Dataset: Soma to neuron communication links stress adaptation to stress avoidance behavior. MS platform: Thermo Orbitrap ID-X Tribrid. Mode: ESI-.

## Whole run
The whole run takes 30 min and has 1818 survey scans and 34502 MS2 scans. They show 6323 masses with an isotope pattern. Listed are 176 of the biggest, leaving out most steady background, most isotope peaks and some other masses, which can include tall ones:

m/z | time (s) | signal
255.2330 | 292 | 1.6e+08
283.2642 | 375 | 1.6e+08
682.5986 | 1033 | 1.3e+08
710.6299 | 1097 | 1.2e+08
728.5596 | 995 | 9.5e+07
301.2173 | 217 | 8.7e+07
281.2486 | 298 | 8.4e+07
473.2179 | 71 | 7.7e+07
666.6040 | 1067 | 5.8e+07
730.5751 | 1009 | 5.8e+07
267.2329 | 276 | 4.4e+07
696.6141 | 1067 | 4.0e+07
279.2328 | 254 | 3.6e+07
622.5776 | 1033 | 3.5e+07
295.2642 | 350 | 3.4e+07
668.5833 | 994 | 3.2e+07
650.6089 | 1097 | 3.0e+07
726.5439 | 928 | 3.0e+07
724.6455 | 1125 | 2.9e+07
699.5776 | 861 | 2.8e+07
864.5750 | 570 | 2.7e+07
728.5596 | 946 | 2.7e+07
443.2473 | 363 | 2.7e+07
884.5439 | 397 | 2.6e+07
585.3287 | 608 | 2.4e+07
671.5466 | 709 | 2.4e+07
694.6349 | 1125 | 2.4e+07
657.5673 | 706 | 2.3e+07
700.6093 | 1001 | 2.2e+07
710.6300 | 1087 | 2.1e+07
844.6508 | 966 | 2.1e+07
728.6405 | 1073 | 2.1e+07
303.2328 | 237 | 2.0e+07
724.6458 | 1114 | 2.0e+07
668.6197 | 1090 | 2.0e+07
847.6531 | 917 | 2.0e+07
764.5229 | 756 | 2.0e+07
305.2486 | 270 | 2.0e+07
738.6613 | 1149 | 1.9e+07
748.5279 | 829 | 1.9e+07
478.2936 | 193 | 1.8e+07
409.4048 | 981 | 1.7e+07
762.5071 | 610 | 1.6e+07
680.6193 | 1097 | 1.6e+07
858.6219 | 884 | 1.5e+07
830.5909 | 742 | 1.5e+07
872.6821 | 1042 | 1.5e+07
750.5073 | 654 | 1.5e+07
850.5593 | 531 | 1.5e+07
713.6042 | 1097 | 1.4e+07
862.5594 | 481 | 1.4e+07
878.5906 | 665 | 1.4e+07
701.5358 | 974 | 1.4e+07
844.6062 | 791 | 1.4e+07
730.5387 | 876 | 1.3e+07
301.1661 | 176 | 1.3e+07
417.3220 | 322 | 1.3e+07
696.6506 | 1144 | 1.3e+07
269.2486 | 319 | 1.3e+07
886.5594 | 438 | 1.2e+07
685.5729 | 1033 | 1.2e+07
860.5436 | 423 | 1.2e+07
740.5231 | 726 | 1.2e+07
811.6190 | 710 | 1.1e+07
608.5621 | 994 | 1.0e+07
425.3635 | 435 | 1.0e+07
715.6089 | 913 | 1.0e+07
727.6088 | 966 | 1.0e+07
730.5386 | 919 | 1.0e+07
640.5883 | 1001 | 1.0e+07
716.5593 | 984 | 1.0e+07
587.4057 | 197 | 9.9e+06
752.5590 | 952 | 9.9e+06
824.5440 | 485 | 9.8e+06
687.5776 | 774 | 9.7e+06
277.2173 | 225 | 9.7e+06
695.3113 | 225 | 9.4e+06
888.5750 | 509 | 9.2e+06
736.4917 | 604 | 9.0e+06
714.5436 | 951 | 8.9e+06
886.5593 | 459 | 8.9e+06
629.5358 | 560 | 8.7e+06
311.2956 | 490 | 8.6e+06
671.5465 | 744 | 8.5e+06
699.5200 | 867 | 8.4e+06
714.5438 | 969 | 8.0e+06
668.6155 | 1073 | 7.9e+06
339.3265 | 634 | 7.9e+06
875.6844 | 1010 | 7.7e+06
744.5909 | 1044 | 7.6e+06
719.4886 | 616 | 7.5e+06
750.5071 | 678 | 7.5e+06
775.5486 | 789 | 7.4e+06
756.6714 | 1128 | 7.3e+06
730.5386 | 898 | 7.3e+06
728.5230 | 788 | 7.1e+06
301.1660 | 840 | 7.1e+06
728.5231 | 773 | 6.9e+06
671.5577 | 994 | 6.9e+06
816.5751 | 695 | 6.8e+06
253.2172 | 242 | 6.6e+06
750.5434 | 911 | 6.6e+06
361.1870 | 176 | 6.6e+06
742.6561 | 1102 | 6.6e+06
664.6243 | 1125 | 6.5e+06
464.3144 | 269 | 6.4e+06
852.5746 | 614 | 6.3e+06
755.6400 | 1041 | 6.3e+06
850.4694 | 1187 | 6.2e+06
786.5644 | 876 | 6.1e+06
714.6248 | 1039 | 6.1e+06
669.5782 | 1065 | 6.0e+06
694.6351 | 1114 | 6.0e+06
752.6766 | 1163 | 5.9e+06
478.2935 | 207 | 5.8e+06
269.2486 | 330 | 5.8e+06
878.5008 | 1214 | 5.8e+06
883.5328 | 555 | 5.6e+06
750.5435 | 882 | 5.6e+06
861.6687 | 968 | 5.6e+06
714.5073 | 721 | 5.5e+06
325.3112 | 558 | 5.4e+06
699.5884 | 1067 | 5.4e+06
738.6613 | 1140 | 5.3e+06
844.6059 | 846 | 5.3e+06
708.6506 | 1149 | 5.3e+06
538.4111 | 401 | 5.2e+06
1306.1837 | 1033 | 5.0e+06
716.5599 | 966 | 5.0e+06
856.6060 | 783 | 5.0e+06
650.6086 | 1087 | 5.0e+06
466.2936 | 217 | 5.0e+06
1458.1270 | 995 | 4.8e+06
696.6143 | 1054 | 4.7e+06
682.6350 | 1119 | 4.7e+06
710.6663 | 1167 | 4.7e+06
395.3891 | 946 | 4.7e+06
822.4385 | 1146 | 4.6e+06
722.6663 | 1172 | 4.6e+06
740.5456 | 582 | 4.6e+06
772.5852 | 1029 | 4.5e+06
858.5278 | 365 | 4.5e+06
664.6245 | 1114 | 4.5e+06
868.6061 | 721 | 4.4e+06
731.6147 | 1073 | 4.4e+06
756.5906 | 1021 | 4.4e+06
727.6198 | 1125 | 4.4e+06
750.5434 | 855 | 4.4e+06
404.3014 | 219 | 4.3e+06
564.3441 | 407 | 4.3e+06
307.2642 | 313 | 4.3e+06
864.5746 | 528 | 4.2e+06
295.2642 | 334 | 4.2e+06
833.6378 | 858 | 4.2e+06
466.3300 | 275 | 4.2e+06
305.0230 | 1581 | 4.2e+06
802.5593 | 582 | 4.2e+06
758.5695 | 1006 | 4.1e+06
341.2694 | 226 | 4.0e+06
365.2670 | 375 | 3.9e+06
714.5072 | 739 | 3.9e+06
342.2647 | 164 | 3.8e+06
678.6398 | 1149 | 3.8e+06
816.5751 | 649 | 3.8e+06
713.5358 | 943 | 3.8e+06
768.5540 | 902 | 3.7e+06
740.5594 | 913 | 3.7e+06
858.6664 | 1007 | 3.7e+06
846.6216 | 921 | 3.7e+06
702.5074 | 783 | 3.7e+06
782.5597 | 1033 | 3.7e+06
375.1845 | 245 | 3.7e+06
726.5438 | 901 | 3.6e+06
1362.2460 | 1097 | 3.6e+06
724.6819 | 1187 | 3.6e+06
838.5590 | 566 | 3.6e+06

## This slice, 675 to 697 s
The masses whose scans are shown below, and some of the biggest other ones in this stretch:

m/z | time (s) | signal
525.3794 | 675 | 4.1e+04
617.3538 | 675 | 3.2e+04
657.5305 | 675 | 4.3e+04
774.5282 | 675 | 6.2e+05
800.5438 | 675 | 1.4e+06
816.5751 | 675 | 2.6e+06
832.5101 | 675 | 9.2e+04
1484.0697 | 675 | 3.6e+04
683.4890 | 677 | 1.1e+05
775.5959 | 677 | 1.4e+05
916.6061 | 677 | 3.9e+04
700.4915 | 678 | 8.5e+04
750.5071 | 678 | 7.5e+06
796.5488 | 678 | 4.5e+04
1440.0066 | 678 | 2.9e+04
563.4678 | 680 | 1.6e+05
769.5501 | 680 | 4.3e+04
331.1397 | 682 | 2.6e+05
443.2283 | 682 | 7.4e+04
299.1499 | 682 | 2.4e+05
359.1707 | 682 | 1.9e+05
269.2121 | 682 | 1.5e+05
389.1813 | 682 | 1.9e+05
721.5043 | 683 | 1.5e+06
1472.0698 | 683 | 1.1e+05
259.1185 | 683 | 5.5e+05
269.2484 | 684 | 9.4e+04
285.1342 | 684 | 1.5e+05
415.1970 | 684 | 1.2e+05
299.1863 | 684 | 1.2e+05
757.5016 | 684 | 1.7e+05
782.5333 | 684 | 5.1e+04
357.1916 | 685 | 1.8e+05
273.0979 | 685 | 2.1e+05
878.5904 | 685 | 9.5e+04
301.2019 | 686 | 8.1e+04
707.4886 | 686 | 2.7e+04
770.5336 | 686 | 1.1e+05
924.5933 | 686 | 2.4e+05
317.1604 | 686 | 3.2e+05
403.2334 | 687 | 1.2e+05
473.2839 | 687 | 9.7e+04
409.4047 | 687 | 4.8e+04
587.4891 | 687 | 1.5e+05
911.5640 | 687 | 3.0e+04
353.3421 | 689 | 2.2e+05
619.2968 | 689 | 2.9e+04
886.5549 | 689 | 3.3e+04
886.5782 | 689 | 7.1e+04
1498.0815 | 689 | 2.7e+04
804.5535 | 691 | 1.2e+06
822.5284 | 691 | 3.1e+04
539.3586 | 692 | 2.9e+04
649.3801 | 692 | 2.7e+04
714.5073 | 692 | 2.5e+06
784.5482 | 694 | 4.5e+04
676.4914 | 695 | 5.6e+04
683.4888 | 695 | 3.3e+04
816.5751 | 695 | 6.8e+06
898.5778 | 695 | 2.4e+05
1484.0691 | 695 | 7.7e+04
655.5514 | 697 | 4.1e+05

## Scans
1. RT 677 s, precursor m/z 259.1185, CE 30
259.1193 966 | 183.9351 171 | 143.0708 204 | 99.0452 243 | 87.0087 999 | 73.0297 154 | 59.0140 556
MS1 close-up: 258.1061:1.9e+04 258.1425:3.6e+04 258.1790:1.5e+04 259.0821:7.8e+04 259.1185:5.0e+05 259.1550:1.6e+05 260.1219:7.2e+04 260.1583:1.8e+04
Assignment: Assigned ions: 143.0708 C7H11O3-, 99.0452 C5H7O2-, 87.0087 C3H3O3-, 73.0297 C3H5O2-, 59.0140 C2H3O2-. The ion is C12H19O6-.

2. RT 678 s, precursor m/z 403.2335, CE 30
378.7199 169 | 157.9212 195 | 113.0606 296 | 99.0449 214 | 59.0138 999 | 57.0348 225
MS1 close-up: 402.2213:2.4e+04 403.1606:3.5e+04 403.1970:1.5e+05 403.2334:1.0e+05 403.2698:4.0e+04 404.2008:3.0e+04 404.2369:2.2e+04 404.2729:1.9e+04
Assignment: Assigned product ions: 113.0606 C6H9O2-, 59.0138 C2H3O2-. The ion is C20H35O8-.

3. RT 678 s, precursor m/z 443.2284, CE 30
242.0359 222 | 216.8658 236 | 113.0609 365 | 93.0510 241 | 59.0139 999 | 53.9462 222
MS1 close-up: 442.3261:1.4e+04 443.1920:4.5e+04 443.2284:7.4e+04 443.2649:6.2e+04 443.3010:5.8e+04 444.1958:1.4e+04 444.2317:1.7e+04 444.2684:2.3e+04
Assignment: The ion is C22H35O9-. Another ion of the same compound would help confirm this.

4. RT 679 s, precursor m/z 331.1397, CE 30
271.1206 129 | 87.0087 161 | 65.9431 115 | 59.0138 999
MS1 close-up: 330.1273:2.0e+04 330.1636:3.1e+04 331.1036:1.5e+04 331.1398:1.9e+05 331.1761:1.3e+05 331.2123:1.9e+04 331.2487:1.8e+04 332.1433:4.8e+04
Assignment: Assigned ions: 87.0087 C3H3O3-, 59.0138 C2H3O2-. The ion is C15H23O8-.

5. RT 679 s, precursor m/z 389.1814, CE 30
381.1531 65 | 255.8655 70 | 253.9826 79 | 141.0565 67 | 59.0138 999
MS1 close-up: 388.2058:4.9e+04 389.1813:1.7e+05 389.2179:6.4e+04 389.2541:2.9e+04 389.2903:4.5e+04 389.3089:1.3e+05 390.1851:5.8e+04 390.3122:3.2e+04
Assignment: Assigned product ions: 141.0565 C7H9O3-, 59.0138 C2H3O2-. The ion is C18H29O9-.

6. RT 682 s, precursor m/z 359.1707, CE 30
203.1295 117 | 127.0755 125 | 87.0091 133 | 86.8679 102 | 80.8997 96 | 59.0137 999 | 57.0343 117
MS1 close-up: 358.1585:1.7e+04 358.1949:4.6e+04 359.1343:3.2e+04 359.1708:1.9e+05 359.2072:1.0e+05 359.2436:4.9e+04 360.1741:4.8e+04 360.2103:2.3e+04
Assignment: Assigned product ions: 203.1295 C10H19O4-, 127.0755 C7H11O2-, 87.0091 C3H3O3-, 59.0137 C2H3O2-, 57.0343 C3H5O-. The ion is C17H27O8-.

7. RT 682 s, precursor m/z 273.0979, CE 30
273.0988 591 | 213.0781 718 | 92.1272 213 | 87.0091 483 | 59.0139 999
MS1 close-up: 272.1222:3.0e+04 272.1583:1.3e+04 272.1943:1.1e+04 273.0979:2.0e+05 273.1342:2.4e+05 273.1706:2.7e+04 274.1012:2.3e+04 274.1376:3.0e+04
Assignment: Fragments: 87.0091 C3H3O3-, 59.0139 C2H3O2-. The ion is C12H17O7-.

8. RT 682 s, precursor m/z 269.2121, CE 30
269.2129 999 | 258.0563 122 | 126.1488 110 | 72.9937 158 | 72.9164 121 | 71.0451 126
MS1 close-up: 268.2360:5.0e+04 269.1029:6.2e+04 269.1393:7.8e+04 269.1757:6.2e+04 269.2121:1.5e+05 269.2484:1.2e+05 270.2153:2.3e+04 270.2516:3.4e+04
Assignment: The ion is C16H29O3-. The spectrum may be mixed.

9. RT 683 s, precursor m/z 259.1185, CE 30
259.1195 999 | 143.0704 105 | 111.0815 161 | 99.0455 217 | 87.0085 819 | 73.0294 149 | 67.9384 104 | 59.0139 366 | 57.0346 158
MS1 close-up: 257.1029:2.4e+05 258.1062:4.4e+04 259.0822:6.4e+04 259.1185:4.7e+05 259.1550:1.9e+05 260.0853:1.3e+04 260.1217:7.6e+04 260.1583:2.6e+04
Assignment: Fragments: 99.0455 C5H7O2-, 87.0085 C3H3O3-, 59.0139 C2H3O2-. The ion is C12H19O6-.

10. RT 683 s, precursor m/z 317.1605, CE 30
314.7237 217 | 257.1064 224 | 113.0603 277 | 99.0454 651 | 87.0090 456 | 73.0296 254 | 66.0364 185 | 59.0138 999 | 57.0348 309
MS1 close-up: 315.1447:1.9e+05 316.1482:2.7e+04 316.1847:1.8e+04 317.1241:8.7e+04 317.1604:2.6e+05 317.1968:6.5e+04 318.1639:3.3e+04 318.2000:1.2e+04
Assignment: Peaks explained: 113.0603 C6H9O2-, 99.0454 C5H7O2-, 87.0090 C3H3O3-, 73.0296 C3H5O2-, 59.0138 C2H3O2-, 57.0348 C3H5O-. The ion is C15H25O7-.

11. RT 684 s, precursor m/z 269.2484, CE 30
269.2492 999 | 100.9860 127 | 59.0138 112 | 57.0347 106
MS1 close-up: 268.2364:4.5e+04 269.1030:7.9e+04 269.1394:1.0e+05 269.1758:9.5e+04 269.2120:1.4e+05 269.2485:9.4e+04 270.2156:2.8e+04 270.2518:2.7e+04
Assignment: The ion is C17H33O2-. May be an in-source fragment. The spectrum may be mixed.

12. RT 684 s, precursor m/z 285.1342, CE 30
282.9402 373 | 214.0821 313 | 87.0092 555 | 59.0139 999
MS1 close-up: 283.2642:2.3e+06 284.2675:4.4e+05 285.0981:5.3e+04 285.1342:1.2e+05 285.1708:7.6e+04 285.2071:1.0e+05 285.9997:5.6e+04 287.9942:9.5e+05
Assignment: Peaks explained: 87.0092 C3H3O3-, 59.0139 C2H3O2-. The ion is C14H21O6-.

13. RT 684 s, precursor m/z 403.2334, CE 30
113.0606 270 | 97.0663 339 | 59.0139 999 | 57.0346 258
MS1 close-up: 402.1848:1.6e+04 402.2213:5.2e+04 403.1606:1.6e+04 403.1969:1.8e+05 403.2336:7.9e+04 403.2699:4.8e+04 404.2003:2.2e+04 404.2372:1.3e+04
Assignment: Assigned ions: 113.0606 C6H9O2-, 97.0663 C6H9O-, 59.0139 C2H3O2-, 57.0346 C3H5O-. The ion is C20H35O8-.

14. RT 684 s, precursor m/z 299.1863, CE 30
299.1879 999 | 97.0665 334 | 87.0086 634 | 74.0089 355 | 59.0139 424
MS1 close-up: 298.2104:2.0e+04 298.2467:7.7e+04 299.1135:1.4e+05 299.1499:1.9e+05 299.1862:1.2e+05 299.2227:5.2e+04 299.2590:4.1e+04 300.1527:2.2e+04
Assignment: Fragment formulas: 87.0086 C3H3O3-, 59.0139 C2H3O2-. The ion is C16H27O5-.

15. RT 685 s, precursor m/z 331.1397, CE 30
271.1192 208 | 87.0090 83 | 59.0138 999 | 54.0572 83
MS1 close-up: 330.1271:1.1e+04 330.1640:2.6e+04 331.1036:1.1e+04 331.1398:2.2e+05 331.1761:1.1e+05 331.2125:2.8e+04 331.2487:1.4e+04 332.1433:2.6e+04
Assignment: Assigned product ions: 271.1192 C13H19O6-, 87.0090 C3H3O3-, 59.0138 C2H3O2-. The ion is C15H23O8-.

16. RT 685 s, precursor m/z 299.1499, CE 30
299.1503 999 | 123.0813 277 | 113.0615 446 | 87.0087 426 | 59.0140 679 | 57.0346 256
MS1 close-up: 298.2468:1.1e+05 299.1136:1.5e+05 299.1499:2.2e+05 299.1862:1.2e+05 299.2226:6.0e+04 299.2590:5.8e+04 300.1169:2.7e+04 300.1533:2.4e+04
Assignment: Assigned ions: 123.0813 C8H11O-, 113.0615 C6H9O2-, 87.0087 C3H3O3-, 59.0140 C2H3O2-. The ion is C15H23O6-.

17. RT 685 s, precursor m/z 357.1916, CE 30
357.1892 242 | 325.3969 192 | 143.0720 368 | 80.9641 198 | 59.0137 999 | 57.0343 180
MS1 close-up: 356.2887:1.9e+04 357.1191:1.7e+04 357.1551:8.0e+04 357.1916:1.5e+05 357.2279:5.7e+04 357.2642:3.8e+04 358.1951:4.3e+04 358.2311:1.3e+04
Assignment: Assigned product ions: 143.0720 C7H11O3-, 59.0137 C2H3O2-. The ion is C18H29O7-.

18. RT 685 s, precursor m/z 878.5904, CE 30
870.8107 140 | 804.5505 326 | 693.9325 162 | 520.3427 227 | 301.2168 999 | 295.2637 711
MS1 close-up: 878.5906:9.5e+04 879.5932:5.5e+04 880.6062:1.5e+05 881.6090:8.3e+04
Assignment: Fragment formulas: 301.2168 C20H29O2-, 295.2637 C19H35O2-. Fragments are those of a phosphatidylcholine. Mass fits PC 19:1_20:5, C47H82NO8P, as [M+CH3COO]-. Chain lengths come from the fragments; sn-positions and double-bond positions are open.

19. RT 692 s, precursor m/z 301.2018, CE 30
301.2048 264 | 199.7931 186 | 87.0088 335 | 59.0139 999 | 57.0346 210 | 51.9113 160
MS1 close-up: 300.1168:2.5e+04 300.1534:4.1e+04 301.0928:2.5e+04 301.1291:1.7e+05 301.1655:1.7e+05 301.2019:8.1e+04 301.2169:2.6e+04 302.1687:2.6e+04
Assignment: Peaks explained: 87.0088 C3H3O3-, 59.0139 C2H3O2-, 57.0346 C3H5O-. The ion is C16H29O5-.

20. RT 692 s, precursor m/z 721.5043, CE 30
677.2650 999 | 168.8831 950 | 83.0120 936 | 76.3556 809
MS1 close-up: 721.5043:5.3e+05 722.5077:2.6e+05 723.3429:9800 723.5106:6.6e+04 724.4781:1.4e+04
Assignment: Tentative composition C45H69O7-. A better scan would help confirm this. Much of the strong signal is not assigned to this ion.

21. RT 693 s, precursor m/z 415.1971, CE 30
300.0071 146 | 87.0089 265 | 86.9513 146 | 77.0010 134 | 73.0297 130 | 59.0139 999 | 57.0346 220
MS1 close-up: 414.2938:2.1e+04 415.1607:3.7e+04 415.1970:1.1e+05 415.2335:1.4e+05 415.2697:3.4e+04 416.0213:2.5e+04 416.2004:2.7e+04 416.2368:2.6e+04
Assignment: Fragments: 87.0089 C3H3O3-, 59.0139 C2H3O2-, 57.0346 C3H5O-. The ion is C20H31O9-.

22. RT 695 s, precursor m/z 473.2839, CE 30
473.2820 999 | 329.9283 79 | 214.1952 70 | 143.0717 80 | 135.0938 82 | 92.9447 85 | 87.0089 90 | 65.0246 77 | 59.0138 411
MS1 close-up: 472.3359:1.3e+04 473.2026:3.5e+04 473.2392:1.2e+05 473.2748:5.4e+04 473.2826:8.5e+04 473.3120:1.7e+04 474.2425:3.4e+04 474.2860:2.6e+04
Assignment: Candidate ion formulas, none certain: C27H41N2O3S- 0.24. The spectrum may be mixed.

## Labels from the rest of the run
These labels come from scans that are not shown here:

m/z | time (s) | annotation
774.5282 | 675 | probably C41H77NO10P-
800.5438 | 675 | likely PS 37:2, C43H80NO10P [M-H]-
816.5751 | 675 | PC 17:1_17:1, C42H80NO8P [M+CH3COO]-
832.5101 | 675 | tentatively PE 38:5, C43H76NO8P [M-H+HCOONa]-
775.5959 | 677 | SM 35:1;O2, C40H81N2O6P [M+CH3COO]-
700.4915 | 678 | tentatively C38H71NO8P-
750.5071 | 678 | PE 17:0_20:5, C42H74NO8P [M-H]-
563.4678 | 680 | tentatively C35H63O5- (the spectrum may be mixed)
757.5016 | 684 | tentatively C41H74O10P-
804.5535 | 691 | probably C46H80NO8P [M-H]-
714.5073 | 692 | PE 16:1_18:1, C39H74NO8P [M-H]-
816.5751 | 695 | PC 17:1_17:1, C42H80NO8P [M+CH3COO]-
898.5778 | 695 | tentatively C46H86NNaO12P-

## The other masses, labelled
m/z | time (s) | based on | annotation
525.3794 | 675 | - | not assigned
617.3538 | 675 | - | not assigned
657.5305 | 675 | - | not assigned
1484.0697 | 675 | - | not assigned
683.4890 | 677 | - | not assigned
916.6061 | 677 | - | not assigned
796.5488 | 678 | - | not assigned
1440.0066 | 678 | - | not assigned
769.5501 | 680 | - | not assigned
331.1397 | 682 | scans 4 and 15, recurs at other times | C15H23O8- (perhaps background, or a peak's tail)
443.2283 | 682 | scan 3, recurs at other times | probably C22H35O9- (perhaps background, or a peak's tail)
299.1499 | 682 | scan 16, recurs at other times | C15H23O6- (perhaps background, or a peak's tail)
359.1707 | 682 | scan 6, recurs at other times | C17H27O8- (perhaps background, or a peak's tail)
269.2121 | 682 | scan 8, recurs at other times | probably C16H29O3- (the spectrum may be mixed) (perhaps background, or a peak's tail)
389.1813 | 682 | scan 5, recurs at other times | C18H29O9- (perhaps background, or a peak's tail)
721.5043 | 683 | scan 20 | tentatively C45H69O7- (the spectrum may be mixed)
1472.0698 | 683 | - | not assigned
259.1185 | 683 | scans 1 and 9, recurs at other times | C12H19O6- (perhaps background, or a peak's tail)
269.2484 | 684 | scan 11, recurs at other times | probably C17H33O2- (the spectrum may be mixed) (perhaps background, or a peak's tail)
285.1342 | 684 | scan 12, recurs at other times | C14H21O6- (perhaps background, or a peak's tail)
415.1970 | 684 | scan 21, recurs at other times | C20H31O9- (perhaps background, or a peak's tail)
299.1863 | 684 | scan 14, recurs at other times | C16H27O5- (perhaps background, or a peak's tail)
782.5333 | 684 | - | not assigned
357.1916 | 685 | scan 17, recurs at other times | C18H29O7- (perhaps background, or a peak's tail)
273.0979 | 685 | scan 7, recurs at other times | C12H17O7- (perhaps background, or a peak's tail)
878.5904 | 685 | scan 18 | PC 19:1_20:5, C47H82NO8P [M+CH3COO]-
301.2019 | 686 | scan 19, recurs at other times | C16H29O5- (perhaps background, or a peak's tail)
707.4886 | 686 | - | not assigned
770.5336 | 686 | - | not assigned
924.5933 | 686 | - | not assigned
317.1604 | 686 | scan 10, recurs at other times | C15H25O7- (perhaps background, or a peak's tail)
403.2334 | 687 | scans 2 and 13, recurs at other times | C20H35O8- (perhaps background, or a peak's tail)
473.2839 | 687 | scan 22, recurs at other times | not assigned (perhaps background, or a peak's tail)
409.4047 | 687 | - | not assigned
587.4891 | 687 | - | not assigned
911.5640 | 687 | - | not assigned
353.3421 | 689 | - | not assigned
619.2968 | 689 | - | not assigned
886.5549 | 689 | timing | probably [M-H+CH3COONa]- of the molecule that gives 804.5535 (C46H80NO8P)
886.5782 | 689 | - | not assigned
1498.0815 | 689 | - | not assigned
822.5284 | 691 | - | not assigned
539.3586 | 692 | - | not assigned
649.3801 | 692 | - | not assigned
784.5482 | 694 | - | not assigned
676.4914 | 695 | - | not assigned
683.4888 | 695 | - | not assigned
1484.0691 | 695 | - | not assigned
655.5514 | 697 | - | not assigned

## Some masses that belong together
- At 691 s, 2 masses probably come from one molecule, C46H80NO8P: 804.5535 [M-H]- and 886.5549 [M-H+CH3COONa]-.